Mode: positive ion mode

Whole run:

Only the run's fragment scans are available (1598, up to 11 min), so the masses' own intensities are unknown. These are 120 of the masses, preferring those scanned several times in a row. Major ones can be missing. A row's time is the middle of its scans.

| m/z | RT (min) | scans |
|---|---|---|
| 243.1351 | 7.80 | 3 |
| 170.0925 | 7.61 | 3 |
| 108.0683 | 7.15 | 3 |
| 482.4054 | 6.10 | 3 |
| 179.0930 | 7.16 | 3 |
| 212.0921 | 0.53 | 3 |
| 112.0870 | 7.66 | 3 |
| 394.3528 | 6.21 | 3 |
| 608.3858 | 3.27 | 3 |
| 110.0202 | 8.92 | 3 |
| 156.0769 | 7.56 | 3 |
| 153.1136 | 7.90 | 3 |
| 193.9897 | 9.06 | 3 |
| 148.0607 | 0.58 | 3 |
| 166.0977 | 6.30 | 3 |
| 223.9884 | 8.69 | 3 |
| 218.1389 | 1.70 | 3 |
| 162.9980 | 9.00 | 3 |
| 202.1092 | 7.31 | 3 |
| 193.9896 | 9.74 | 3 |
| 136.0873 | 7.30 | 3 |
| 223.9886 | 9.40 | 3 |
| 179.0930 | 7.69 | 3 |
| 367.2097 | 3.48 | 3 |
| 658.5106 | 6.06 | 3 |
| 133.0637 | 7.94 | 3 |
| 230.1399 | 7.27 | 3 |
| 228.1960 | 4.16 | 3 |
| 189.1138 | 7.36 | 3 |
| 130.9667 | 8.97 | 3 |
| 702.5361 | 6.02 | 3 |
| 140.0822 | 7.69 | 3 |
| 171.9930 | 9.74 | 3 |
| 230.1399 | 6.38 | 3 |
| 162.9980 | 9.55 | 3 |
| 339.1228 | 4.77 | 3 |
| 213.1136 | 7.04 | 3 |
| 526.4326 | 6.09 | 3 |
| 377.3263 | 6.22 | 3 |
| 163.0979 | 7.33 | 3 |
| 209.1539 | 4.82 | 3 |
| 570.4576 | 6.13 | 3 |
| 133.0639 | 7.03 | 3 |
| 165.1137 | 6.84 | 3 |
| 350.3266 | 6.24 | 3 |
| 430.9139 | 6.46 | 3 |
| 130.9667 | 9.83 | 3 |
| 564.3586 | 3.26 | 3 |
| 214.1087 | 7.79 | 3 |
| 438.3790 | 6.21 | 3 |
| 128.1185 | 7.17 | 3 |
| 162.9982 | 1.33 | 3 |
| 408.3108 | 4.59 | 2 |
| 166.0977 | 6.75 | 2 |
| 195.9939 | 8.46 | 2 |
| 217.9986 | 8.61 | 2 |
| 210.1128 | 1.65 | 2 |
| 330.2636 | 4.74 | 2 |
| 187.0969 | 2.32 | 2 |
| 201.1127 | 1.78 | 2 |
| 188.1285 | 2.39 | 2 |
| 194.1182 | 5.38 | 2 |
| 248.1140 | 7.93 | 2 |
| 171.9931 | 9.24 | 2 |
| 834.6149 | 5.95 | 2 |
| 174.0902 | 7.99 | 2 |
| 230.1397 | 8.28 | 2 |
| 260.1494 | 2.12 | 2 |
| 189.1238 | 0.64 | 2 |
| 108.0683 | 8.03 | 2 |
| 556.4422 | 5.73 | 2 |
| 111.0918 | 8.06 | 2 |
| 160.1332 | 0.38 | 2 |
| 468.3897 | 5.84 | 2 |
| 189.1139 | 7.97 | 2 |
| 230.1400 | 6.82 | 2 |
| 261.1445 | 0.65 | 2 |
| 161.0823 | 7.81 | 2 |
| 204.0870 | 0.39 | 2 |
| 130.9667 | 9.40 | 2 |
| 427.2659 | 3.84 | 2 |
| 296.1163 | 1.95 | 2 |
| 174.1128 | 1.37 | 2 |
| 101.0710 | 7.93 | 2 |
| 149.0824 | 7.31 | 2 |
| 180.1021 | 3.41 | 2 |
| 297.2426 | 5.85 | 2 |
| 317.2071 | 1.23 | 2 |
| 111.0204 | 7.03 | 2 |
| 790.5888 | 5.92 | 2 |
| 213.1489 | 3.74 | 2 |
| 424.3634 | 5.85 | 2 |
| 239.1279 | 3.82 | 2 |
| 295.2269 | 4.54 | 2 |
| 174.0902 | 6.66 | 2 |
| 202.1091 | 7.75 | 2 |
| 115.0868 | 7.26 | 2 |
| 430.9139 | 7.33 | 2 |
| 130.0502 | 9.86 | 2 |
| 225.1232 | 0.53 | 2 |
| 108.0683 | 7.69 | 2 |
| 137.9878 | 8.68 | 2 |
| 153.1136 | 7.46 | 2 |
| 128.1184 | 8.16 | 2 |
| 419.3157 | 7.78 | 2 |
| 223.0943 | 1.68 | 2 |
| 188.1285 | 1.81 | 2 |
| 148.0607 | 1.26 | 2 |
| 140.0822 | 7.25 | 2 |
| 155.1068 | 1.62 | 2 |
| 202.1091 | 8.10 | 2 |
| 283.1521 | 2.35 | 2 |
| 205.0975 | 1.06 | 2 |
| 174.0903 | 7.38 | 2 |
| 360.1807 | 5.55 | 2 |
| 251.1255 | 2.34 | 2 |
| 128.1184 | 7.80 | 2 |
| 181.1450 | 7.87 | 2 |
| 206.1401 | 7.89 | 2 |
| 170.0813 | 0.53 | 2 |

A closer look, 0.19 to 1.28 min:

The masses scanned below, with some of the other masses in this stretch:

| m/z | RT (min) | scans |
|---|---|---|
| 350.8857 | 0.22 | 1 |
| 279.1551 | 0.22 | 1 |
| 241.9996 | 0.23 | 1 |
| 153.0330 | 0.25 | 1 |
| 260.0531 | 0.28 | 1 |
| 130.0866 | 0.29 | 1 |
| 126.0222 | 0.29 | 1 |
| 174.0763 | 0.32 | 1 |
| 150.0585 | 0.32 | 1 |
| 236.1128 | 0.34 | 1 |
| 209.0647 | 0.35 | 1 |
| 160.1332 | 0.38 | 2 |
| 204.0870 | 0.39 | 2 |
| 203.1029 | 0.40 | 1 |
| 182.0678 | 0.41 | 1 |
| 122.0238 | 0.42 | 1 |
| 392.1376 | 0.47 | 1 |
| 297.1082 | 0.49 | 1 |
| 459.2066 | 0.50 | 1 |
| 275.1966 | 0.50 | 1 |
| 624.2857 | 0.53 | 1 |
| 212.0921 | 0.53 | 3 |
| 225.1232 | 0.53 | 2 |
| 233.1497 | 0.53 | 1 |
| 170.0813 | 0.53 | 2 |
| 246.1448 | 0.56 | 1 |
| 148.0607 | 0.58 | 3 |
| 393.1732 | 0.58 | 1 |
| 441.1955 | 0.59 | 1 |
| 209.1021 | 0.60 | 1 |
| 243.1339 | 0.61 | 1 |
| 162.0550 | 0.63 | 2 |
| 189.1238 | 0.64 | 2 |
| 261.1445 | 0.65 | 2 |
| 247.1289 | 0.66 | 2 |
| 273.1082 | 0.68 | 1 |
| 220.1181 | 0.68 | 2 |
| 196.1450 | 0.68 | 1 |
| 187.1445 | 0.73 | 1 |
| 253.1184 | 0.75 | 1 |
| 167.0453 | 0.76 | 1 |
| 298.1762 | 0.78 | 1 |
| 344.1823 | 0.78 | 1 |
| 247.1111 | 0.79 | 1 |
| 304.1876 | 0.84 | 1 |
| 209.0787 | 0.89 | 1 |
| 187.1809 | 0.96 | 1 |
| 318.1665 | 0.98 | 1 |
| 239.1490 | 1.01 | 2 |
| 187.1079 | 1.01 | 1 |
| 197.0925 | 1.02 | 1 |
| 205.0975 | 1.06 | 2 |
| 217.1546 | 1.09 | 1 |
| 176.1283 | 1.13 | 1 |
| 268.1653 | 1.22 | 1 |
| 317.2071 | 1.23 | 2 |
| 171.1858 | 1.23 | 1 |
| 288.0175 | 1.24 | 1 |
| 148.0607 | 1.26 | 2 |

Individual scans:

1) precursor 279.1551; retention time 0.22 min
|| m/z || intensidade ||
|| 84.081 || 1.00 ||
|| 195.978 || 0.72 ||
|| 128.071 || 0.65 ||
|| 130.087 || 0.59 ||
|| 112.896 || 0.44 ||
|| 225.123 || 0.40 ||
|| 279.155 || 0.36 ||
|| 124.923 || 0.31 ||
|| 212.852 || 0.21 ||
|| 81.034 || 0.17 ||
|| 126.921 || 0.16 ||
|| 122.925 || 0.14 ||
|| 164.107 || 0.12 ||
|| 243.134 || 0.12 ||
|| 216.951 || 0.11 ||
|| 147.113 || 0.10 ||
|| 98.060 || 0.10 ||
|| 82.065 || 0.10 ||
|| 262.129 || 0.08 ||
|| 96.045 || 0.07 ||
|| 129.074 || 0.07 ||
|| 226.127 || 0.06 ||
C11H23N2O6+; most likely C11H22N2O6 as [M+H]+. No structure assigned. Class: Carboxylic acids and derivatives.
Possible structures for C11H22N2O6 [M+H]+ (probability): NC(CCCCNCC(=O)C(O)C(O)CO)C(=O)O, p=0.43; NC(CCCCNCC1(O)OCC(O)C1O)C(=O)O, p=0.11; something else, p=0.46
Peaks: m/z 81.034 C5H5O+; m/z 82.065 C5H8N+ loss of C6H15NO6; m/z 84.081 C5H10N+ loss of C6H13NO6; m/z 96.045 C5H6NO+; m/z 98.060 C5H8NO+ loss of C6H15NO5; m/z 128.071 C6H10NO2+ loss of C5H13NO4; m/z 130.087 C6H12NO2+ loss of C5H11NO4; m/z 147.113 C6H15N2O2+ loss of C5H8O4; m/z 164.107 C10H14NO+; m/z 225.123 C11H17N2O3+ loss of 3 H2O; m/z 243.134 C11H19N2O4+ loss of 2 H2O; m/z 262.129 C11H20NO6+ loss of NH3; m/z 279.155 C11H23N2O6+ (precursor)

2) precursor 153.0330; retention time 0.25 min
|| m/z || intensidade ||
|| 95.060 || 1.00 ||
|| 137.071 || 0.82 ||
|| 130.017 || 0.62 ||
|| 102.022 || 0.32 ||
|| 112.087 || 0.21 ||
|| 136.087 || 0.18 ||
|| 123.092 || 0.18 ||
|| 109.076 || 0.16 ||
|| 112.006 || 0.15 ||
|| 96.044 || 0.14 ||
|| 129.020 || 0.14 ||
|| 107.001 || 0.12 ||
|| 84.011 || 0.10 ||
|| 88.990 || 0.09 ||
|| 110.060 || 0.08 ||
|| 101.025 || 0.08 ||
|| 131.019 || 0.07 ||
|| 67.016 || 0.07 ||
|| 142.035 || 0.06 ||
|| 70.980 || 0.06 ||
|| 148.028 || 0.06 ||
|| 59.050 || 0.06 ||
Small ions: 59.050 C3H7O+. No confident formula. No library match.

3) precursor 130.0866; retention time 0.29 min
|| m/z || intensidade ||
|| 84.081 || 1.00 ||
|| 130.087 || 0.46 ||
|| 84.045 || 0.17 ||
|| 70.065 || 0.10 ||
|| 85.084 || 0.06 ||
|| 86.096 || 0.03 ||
C6H12NO2+; most likely C6H11NO2 as [M+H]+. No structure assigned. Class: Carboxylic acids and derivatives.
Possible structures for C6H11NO2 [M+H]+ (probability): Pipecolic acid, O=C(O)C1CCCCN1, p=0.35; something else, p=0.65
Peaks: m/z 70.065 C4H8N+ loss of C2H4O2; m/z 84.045 C4H6NO+ loss of C2H6O; m/z 84.081 C5H10N+ loss of CH2O2; m/z 130.087 C6H12NO2+ (precursor)

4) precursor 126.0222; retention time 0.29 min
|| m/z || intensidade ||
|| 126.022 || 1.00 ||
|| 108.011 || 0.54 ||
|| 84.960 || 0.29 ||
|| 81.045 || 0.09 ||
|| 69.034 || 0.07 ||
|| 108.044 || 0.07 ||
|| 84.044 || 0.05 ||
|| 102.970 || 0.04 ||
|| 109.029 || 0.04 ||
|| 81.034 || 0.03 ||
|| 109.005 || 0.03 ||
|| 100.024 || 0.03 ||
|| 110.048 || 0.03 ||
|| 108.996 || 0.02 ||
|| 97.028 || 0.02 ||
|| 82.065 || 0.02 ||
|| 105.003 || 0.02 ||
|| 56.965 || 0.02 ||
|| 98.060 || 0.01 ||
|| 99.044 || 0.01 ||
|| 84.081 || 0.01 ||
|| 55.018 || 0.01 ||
Best structure, with high confidence: Taurine, NCCS(=O)(=O)O (C2H7NO3S, [M+H]+). Class: Organic sulfonic acids and derivatives.
Possible structures for C2H7NO3S [M+H]+ (probability): Taurine, NCCS(=O)(=O)O, p=0.91; something else, p=0.09
Peaks: m/z 108.011 C2H6NO2S+ loss of H2O; m/z 108.996 C2H5O3S+ loss of NH3; m/z 126.022 C2H8NO3S+ (precursor)

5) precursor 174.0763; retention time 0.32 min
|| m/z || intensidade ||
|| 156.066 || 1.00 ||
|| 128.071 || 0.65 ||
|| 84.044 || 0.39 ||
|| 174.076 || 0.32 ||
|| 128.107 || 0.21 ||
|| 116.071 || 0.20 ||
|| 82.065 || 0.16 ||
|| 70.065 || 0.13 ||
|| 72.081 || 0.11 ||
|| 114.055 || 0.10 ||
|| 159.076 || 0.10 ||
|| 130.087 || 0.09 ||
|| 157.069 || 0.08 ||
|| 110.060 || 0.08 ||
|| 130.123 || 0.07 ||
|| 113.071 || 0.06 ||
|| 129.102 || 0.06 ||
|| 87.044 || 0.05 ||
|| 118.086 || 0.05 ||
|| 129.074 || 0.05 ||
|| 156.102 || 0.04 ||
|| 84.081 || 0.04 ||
C7H12NO4+; most likely C7H11NO4 as [M+H]+. No structure assigned.
Peaks: m/z 70.065 C4H8N+ loss of C3H4O4; m/z 72.081 C4H10N+ loss of C3H2O4; m/z 82.065 C5H8N+ loss of C2H4O4; m/z 84.044 C4H6NO+ loss of C3H6O3; m/z 84.081 C5H10N+ loss of C2H2O4; m/z 87.044 C4H7O2+ loss of C3H5NO2; m/z 110.060 C6H8NO+ loss of CH2O2 + H2O; m/z 114.055 C5H8NO2+ loss of C2H4O2; m/z 116.071 C5H10NO2+ loss of C2H2O2; m/z 118.086 C5H12NO2+ loss of C2O2; m/z 128.071 C6H10NO2+ loss of CH2O2; m/z 130.087 C6H12NO2+ loss of CO2; m/z 156.066 C7H10NO3+ loss of H2O; m/z 174.076 C7H12NO4+ (precursor)

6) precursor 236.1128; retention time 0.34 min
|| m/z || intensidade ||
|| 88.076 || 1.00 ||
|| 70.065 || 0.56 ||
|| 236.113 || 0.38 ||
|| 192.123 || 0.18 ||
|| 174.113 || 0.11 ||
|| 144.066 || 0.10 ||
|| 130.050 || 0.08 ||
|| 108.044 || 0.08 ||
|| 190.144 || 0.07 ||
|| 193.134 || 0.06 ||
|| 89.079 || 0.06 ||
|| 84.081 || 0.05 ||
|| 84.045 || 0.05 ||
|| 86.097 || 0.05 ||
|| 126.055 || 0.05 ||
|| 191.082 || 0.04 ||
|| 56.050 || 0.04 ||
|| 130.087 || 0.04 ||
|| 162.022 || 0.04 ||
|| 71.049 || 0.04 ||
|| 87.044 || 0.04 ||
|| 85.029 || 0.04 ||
Ion formula C9H18NO6+; adduct and structure open.
Peaks: m/z 56.050 C3H6N+ loss of C6H12O6; m/z 70.065 C4H8N+ loss of C5H10O6; m/z 84.045 C4H6NO+ loss of C5H12O5; m/z 84.081 C5H10N+ loss of C4H8O6; m/z 86.097 C5H12N+ loss of C4H6O6; m/z 88.076 C4H10NO+ loss of C5H8O5; m/z 108.044 C6H6NO+; m/z 126.055 C6H8NO2+; m/z 130.050 C5H8NO3+ loss of C4H10O3; m/z 130.087 C6H12NO2+ loss of C3H6O4; m/z 144.066 C6H10NO3+ loss of C3H8O3; m/z 174.113 C8H16NO3+ loss of CH2O3; m/z 192.123 C8H18NO4+ loss of CO2; m/z 236.113 C9H18NO6+ (precursor)

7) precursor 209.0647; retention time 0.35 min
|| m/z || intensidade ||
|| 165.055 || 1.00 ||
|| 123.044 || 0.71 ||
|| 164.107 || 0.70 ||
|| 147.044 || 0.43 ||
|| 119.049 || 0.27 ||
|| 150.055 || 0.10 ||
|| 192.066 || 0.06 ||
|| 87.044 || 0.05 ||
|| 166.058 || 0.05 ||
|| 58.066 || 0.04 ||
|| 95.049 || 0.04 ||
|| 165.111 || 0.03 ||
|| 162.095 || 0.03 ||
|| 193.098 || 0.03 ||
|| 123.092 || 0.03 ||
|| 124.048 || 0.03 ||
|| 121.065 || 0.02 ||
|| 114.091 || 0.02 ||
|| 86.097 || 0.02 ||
Ion formula C6H10N4NaO3+; adduct and structure open. This ion alone may not settle the call. Much of the strong signal is not assigned to this ion.

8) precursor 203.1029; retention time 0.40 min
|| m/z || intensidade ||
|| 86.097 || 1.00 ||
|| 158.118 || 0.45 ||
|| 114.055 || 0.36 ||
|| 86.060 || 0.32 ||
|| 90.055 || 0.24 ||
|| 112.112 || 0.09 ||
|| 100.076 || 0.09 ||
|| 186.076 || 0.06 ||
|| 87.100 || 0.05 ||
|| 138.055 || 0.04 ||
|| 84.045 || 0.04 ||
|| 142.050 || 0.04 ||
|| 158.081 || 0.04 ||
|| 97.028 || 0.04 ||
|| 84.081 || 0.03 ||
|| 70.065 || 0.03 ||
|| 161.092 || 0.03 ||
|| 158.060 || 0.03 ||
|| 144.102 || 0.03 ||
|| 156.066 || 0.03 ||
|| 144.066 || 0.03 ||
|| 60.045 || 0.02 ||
Tentatively 2-[[(2S)-2-acetamidopropanoyl]amino]propanoic acid, CC(=O)NC(C)C(=O)NC(C)C(=O)O or a related isomer (C8H14N2O4, [M+H]+). Class: Carboxylic acids and derivatives.
Peaks: m/z 84.045 C4H6NO+ loss of C4H9NO3; m/z 86.060 C4H8NO+ loss of C4H7NO3; m/z 86.097 C5H12N+ loss of C3H3NO4; m/z 90.055 C3H8NO2+ loss of C5H7NO2; m/z 100.076 C5H10NO+ loss of C3H5NO3; m/z 112.112 C7H14N+ loss of CHNO4; m/z 114.055 C5H8NO2+ loss of C3H7NO2; m/z 138.055 C7H8NO2+; m/z 186.076 C8H12NO4+ loss of NH3

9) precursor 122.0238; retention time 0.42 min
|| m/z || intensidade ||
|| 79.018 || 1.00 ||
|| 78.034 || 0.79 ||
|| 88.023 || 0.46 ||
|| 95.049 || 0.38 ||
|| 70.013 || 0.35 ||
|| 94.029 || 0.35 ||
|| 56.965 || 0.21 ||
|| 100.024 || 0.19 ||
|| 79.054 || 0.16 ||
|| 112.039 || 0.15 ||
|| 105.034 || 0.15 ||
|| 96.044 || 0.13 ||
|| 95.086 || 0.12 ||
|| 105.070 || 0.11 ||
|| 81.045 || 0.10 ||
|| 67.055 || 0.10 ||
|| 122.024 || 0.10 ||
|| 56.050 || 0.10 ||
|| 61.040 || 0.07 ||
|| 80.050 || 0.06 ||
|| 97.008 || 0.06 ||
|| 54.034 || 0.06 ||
Best ion formula, uncertain: C6H4NO2+.

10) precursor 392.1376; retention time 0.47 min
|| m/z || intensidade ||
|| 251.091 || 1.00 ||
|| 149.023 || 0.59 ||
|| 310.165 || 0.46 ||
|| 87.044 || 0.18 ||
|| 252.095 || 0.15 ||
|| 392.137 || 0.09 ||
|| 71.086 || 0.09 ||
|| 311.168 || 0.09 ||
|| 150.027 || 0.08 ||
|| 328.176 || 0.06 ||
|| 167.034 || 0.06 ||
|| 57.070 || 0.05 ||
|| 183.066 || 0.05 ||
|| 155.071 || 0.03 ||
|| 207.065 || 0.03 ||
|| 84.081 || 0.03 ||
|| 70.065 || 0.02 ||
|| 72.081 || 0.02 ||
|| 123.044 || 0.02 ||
Candidate ion formulas, none certain: C16H26NO8S+, score 0.77. If C16H26NO8S+: fragments: 328.176 C16H26NO6+, 310.165 C16H24NO5+, 251.091 C13H15O5+, 183.066 C9H11O4+, 167.034 C8H7O4+, 149.023 C8H5O3+, 87.044 C4H7O2+, 71.086 C5H11+, 57.070 C4H9+. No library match.

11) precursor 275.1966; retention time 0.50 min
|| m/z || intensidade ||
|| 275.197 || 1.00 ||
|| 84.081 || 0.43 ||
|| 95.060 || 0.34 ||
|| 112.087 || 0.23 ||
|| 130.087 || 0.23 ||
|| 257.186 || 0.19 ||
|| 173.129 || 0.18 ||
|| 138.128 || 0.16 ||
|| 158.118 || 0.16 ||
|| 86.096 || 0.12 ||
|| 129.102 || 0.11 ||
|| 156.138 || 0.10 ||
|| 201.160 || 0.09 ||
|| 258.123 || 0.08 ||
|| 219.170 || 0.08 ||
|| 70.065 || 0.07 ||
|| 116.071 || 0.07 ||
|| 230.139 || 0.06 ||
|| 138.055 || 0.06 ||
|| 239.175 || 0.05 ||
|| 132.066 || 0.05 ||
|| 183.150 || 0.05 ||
C13H27N2O4+; most likely C13H26N2O4 as [M+H]+. No structure assigned. Class: Carboxylic acids and derivatives. A better scan would help confirm this.
Possible structures for C13H26N2O4 [M+H]+ (probability): CCCC(=O)NC(CCCCNCC(C)O)C(=O)O (in silico), p=0.12; something else, p=0.88
Peaks: m/z 70.065 C4H8N+; m/z 84.081 C5H10N+ loss of C8H17NO4; m/z 86.096 C5H12N+ loss of C8H15NO4; m/z 95.060 C5H7N2+; m/z 116.071 C5H10NO2+ loss of C8H17NO2; m/z 129.102 C6H13N2O+ loss of C7H14O3; m/z 130.087 C6H12NO2+ loss of C7H15NO2; m/z 132.066 C5H10NO3+ loss of C8H17NO; m/z 138.055 C7H8NO2+; m/z 138.128 C9H16N+ loss of C4H11NO4; m/z 156.138 C9H18NO+ loss of C4H9NO3; m/z 158.118 C8H16NO2+ loss of C5H11NO2; m/z 173.129 C8H17N2O2+ loss of C5H10O2; m/z 183.150 C10H19N2O+ loss of C3H8O3; m/z 201.160 C10H21N2O2+ loss of C3H6O2; m/z 219.170 C10H23N2O3+ loss of C3H4O; m/z 230.139 C11H20NO4+ loss of C2H7N; m/z 239.175 C13H23N2O2+ loss of 2 H2O; m/z 257.186 C13H25N2O3+ loss of H2O; m/z 275.197 C13H27N2O4+ (precursor)

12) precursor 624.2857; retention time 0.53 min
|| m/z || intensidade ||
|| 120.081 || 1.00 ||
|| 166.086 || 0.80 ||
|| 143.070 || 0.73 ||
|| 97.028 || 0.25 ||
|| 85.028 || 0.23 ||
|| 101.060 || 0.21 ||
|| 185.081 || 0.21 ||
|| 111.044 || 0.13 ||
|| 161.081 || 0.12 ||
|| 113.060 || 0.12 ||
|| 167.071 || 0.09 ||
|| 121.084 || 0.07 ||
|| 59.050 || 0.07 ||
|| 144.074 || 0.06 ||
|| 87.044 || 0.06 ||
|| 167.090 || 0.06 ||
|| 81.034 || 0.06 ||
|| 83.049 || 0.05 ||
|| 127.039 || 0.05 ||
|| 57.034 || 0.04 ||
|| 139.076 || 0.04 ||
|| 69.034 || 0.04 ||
Candidate ion formulas, none certain: C27H46NO15+, score 0.74. Top candidate: [M+NH4]+ of C27H42O15. If C27H46NO15+: fragments: 185.081 C9H13O4+, 167.071 C9H11O3+, 166.086 C9H12NO2+, 161.081 C7H13O4+, 143.070 C7H11O3+, 139.076 C8H11O2+, 127.039 C6H7O3+, 113.060 C6H9O2+, 111.044 C6H7O2+, 101.060 C5H9O2+, 97.028 C5H5O2+, 87.044 C4H7O2+, 85.028 C4H5O2+, 83.049 C5H7O+, 81.034 C5H5O+, 59.050 C3H7O+, 57.034 C3H5O+. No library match.

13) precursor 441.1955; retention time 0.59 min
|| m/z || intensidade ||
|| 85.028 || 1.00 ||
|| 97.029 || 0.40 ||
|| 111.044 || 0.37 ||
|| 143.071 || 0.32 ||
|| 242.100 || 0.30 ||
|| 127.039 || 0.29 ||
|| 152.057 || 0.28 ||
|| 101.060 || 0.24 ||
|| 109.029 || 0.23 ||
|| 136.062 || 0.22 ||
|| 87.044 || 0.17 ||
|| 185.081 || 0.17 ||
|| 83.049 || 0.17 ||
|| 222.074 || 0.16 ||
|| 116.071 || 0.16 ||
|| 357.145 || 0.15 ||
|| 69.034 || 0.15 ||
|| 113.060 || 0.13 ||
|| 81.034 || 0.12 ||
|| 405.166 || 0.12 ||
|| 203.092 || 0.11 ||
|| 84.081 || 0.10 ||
Ion formula C18H33O12+; adduct and structure open.
Peaks: m/z 69.034 C4H5O+; m/z 81.034 C5H5O+; m/z 83.049 C5H7O+; m/z 85.028 C4H5O2+; m/z 87.044 C4H7O2+; m/z 97.029 C5H5O2+; m/z 101.060 C5H9O2+; m/z 109.029 C6H5O2+; m/z 111.044 C6H7O2+; m/z 113.060 C6H9O2+; m/z 127.039 C6H7O3+; m/z 143.071 C7H11O3+; m/z 185.081 C9H13O4+; m/z 203.092 C9H15O5+

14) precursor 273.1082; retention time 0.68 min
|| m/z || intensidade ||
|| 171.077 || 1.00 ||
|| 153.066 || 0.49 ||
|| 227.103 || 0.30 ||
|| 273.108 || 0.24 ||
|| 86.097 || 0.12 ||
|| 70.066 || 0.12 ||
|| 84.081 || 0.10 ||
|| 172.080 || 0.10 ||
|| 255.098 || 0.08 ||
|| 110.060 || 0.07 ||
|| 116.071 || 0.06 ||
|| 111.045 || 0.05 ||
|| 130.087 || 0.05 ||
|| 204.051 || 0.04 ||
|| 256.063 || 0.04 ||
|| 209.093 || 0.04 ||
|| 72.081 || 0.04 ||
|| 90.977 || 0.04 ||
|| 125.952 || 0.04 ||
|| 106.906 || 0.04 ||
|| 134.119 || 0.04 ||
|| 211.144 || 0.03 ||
C11H17N2O6+; most likely C11H16N2O6 as [M+H]+. No structure assigned.
Peaks: m/z 70.066 C4H8N+; m/z 72.081 C4H10N+; m/z 84.081 C5H10N+ loss of C6H7NO6; m/z 86.097 C5H12N+ loss of C6H5NO6; m/z 110.060 C6H8NO+ loss of C5H9NO5; m/z 111.045 C6H7O2+ loss of C5H10N2O4; m/z 116.071 C5H10NO2+ loss of C6H7NO4; m/z 130.087 C6H12NO2+ loss of C5H5NO4; m/z 153.066 C7H9N2O2+ loss of C4H8O4; m/z 171.077 C7H11N2O3+ loss of C4H6O3; m/z 204.051 C7H10NO6+ loss of C4H7N; m/z 209.093 C10H13N2O3+ loss of CH2O2 + H2O; m/z 227.103 C10H15N2O4+ loss of CH2O2; m/z 255.098 C11H15N2O5+ loss of H2O; m/z 273.108 C11H17N2O6+ (precursor)

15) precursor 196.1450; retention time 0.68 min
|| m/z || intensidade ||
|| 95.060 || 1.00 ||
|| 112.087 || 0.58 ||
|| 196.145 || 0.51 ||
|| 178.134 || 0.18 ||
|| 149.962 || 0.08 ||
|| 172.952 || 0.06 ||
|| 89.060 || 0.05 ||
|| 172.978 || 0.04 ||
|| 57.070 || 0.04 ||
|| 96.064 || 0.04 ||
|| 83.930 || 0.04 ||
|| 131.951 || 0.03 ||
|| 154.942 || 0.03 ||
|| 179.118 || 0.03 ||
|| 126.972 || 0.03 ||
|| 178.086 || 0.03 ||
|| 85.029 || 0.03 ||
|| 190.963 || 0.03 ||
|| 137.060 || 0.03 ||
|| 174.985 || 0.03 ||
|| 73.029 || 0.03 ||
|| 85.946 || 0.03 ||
C10H18N3O+; most likely C10H17N3O as [M+H]+. No structure assigned. Class: Fatty Acyls.
Peaks: m/z 57.070 C4H9+ loss of C6H9N3O; m/z 95.060 C5H7N2+ loss of C5H11NO; m/z 112.087 C5H10N3+ loss of C5H8O; m/z 178.134 C10H16N3+ loss of H2O; m/z 196.145 C10H18N3O+ (precursor)

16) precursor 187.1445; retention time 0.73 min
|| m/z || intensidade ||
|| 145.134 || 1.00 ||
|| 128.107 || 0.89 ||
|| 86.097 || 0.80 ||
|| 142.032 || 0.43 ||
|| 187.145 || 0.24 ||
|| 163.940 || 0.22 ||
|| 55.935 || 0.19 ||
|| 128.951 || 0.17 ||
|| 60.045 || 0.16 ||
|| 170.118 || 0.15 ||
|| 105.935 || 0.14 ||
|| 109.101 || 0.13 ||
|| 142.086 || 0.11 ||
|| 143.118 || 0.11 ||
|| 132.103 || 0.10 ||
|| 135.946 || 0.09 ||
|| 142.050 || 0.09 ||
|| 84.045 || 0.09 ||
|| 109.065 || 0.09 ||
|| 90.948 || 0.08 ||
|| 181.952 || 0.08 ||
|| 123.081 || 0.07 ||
Ion formula C9H19N2O2+; adduct and structure open. Class: Carboxylic acids and derivatives. May be an in-source fragment.
Peaks: m/z 60.045 C2H6NO+ loss of C7H13NO; m/z 84.045 C4H6NO+ loss of C5H13NO; m/z 86.097 C5H12N+ loss of C4H7NO2; m/z 109.065 C7H9O+; m/z 109.101 C8H13+ loss of CH6N2O2; m/z 123.081 C8H11O+; m/z 128.107 C7H14NO+ loss of C2H5NO; m/z 132.103 C6H14NO2+ loss of C3H5N; m/z 142.086 C7H12NO2+ loss of C2H7N; m/z 143.118 C7H15N2O+ loss of C2H4O; m/z 145.134 C7H17N2O+ loss of C2H2O; m/z 170.118 C9H16NO2+ loss of NH3; m/z 187.145 C9H19N2O2+ (precursor)

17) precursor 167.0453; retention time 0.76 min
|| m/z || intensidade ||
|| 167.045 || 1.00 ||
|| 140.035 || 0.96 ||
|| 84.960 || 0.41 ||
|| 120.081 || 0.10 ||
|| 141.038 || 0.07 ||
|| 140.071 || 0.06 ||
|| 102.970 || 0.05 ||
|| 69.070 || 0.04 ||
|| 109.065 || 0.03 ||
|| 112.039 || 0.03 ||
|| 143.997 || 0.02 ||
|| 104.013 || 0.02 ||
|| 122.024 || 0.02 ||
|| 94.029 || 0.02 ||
C7H7N2O3+; most likely C7H6N2O3 as [M+H]+. No structure assigned. Class: Pyridines and derivatives.
Possible structures for C7H6N2O3 [M+H]+ (probability): 6-carbamoylpyridine-2-carboxylic acid, NC(=O)c1cccc(C(=O)O)n1, p=0.12; 2-carbamoylpyridine-4-carboxylic acid, NC(=O)c1cc(C(=O)O)ccn1, p=0.08; something else, p=0.80
Peaks: m/z 140.035 C6H6NO3+ loss of HCN; m/z 167.045 C7H7N2O3+ (precursor)

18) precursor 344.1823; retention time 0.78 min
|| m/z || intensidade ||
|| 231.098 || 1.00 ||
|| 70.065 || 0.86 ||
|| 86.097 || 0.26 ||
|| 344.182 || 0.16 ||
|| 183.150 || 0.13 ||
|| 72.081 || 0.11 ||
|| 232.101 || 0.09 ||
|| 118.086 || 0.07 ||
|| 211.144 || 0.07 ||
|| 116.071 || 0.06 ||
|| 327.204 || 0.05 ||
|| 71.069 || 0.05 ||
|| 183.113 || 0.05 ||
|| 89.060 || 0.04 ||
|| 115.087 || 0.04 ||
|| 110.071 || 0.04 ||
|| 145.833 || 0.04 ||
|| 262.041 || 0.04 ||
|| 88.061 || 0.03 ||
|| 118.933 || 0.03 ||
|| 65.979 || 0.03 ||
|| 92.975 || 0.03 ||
C15H26N3O6+; most likely C15H25N3O6 as [M+H]+. No structure assigned. Class: Polypeptides.
Possible structures for C15H25N3O6 [M+H]+ (probability): Ile-Asp-Pro, CCC(C)C(N)C(=O)NC(CC(=O)O)C(=O)N1CCCC1C(=O)O, p=0.49; Leu-Asp-Pro, CC(C)CC(N)C(=O)NC(CC(=O)O)C(=O)N1CCCC1C(=O)O, p=0.11; something else, p=0.40
Peaks: m/z 70.065 C4H8N+; m/z 72.081 C4H10N+; m/z 86.097 C5H12N+; m/z 89.060 C4H9O2+; m/z 110.071 C5H8N3+; m/z 115.087 C5H11N2O+; m/z 116.071 C5H10NO2+; m/z 118.086 C5H12NO2+; m/z 183.113 C9H15N2O2+ loss of C6H11NO4; m/z 183.150 C10H19N2O+ loss of C5H7NO5; m/z 211.144 C11H19N2O2+ loss of C4H7NO4; m/z 231.098 C9H15N2O5+ loss of C6H11NO; m/z 344.182 C15H26N3O6+ (precursor)

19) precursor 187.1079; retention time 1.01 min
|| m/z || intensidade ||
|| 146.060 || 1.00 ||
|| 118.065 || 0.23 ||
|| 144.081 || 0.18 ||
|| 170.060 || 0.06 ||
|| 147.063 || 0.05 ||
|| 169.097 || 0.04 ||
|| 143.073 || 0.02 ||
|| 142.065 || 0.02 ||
Ion formula C8H15N2O3+; adduct and structure open. This ion alone may not settle the call. Much of the strong signal is not assigned to this ion.

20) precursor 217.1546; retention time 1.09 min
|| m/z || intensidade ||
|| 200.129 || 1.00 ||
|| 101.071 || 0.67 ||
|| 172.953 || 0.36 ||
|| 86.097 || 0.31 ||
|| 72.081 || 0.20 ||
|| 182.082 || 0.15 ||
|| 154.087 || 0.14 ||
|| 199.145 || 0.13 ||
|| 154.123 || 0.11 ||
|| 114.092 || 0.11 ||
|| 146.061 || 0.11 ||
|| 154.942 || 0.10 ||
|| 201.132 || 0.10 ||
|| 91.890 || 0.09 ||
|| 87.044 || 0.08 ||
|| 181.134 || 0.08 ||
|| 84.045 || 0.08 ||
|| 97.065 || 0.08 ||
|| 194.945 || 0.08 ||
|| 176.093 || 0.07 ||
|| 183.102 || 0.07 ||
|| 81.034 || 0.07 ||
C10H21N2O3+; most likely C10H20N2O3 as [M+H]+. No structure assigned. Class: Carboxylic acids and derivatives.
Possible structures for C10H20N2O3 [M+H]+ (probability): CCCCCC(=O)NC(CCN)C(=O)O (in silico), p=0.21; something else, p=0.79
Peaks: m/z 72.081 C4H10N+ loss of C6H11NO3; m/z 81.034 C5H5O+; m/z 84.045 C4H6NO+ loss of C6H15NO2; m/z 86.097 C5H12N+ loss of C5H9NO3; m/z 87.044 C4H7O2+ loss of C6H14N2O; m/z 97.065 C6H9O+ loss of C4H12N2O2; m/z 101.071 C4H9N2O+ loss of C6H12O2; m/z 114.092 C6H12NO+ loss of C4H9NO2; m/z 154.087 C8H12NO2+; m/z 154.123 C9H16NO+ loss of CH5NO2; m/z 181.134 C10H17N2O+ loss of 2 H2O; m/z 199.145 C10H19N2O2+ loss of H2O; m/z 200.129 C10H18NO3+ loss of NH3

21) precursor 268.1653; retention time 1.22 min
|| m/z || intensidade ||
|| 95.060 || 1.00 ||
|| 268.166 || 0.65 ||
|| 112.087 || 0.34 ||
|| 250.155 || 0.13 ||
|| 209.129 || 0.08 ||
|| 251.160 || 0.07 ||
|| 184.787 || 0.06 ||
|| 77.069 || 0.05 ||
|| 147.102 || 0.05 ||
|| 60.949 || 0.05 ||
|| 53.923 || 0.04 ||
C13H22N3O3+; most likely C13H21N3O3 as [M+H]+. No structure assigned. Class: Fatty Acyls.
Possible structures for C13H21N3O3 [M+H]+ (probability): O=C(O)CCCCCCC(=O)NCCc1cnc[nH]1 (in silico), p=0.18; something else, p=0.82
Peaks: m/z 95.060 C5H7N2+ loss of C8H15NO3; m/z 112.087 C5H10N3+ loss of C8H12O3; m/z 147.102 C7H15O3+ loss of C6H7N3; m/z 209.129 C11H17N2O2+ loss of C2H5NO; m/z 250.155 C13H20N3O2+ loss of H2O; m/z 268.166 C13H22N3O3+ (precursor)

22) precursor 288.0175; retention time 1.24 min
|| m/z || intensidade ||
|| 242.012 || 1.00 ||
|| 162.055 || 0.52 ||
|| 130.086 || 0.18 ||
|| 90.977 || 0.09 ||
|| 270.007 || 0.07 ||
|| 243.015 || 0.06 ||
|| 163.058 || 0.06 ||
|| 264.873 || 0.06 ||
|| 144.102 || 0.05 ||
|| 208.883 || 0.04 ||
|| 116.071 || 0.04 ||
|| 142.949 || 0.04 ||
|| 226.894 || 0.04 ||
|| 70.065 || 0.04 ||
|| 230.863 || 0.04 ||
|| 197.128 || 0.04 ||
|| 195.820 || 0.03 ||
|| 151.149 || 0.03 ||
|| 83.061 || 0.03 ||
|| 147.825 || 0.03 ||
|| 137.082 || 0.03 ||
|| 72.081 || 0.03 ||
C10H10NO7S+; most likely C10H9NO7S as [M+H]+. No structure assigned.
Possible structures for C10H9NO7S [M+H]+ (probability): O=C(O)CC1C(=O)Nc2ccc(OS(=O)(=O)O)cc21 (in silico), p=0.11; something else, p=0.89
Peaks: m/z 162.055 C9H8NO2+ loss of CH2O5S; m/z 242.012 C9H8NO5S+ loss of CH2O2; m/z 270.007 C10H8NO6S+ loss of H2O

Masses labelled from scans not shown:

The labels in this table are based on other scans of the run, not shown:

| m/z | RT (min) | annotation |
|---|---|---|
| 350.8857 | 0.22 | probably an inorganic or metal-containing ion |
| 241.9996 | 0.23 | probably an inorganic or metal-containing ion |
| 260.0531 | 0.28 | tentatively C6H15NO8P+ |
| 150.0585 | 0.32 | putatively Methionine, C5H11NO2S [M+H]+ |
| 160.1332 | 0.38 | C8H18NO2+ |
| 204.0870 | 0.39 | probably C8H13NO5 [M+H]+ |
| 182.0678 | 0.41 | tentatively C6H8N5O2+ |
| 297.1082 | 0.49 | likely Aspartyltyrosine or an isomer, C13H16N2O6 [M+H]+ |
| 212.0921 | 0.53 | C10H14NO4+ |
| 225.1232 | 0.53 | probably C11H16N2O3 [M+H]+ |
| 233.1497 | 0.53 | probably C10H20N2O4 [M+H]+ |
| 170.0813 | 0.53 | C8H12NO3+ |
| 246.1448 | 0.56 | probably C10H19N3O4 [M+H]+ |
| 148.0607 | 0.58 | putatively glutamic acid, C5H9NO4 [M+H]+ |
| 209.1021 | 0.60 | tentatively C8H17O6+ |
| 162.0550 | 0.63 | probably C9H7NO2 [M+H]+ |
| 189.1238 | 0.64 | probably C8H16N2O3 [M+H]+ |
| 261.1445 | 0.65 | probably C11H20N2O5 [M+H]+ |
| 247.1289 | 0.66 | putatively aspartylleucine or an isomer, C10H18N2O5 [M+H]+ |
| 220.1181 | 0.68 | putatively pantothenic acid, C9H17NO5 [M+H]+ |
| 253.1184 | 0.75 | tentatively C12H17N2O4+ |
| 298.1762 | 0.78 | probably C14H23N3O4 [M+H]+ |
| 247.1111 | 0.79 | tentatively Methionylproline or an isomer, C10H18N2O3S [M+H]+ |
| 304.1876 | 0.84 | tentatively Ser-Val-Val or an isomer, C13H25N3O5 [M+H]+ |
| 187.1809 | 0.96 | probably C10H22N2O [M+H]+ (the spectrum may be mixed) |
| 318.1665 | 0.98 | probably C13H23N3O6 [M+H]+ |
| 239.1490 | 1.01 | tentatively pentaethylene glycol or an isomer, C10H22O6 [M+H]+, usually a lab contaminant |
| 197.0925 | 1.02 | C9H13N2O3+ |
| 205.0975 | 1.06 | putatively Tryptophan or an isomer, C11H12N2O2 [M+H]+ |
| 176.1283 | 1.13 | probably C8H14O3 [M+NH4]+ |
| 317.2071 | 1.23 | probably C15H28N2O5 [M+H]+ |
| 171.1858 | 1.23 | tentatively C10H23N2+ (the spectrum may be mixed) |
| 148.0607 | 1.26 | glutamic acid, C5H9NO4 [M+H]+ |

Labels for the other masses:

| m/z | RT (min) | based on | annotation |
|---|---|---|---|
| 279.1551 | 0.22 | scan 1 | probably C11H22N2O6 [M+H]+ |
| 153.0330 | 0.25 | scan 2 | unknown |
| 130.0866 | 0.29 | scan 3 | probably C6H11NO2 [M+H]+ |
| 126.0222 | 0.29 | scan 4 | Taurine, C2H7NO3S [M+H]+ |
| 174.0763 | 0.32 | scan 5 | probably C7H11NO4 [M+H]+ |
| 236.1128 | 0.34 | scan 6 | C9H18NO6+ |
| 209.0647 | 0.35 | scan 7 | probably C6H10N4NaO3+ (the spectrum may be mixed) |
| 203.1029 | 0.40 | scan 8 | tentatively 2-[[(2S)-2-acetamidopropanoyl]amino]propanoic acid or an isomer, C8H14N2O4 [M+H]+ |
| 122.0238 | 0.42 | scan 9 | tentatively C6H4NO2+ |
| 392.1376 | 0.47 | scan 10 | unknown |
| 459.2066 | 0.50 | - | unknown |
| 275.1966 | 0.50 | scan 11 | probably C13H26N2O4 [M+H]+ |
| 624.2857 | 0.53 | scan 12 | unknown |
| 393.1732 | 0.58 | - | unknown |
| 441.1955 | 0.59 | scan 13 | C18H33O12+ |
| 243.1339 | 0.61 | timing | probably [M+H-H2O]+ of the molecule that gives 261.1445 (C11H20N2O5) |
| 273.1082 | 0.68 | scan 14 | probably C11H16N2O6 [M+H]+ |
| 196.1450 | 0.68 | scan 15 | probably C10H17N3O [M+H]+ |
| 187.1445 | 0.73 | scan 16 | C9H19N2O2+ |
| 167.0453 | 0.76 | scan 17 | probably C7H6N2O3 [M+H]+ |
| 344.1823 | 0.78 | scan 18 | probably C15H25N3O6 [M+H]+ |
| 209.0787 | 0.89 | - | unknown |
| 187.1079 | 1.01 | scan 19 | probably C8H15N2O3+ (the spectrum may be mixed) |
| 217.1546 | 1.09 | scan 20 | probably C10H20N2O3 [M+H]+ |
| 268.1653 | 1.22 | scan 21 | probably C13H21N3O3 [M+H]+ |
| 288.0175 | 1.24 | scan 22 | probably C10H9NO7S [M+H]+ |

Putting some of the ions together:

- At 0.65 min, 2 masses probably come from one molecule, C11H20N2O5: 261.1445 [M+H]+ and 243.1339 [M+H-H2O]+.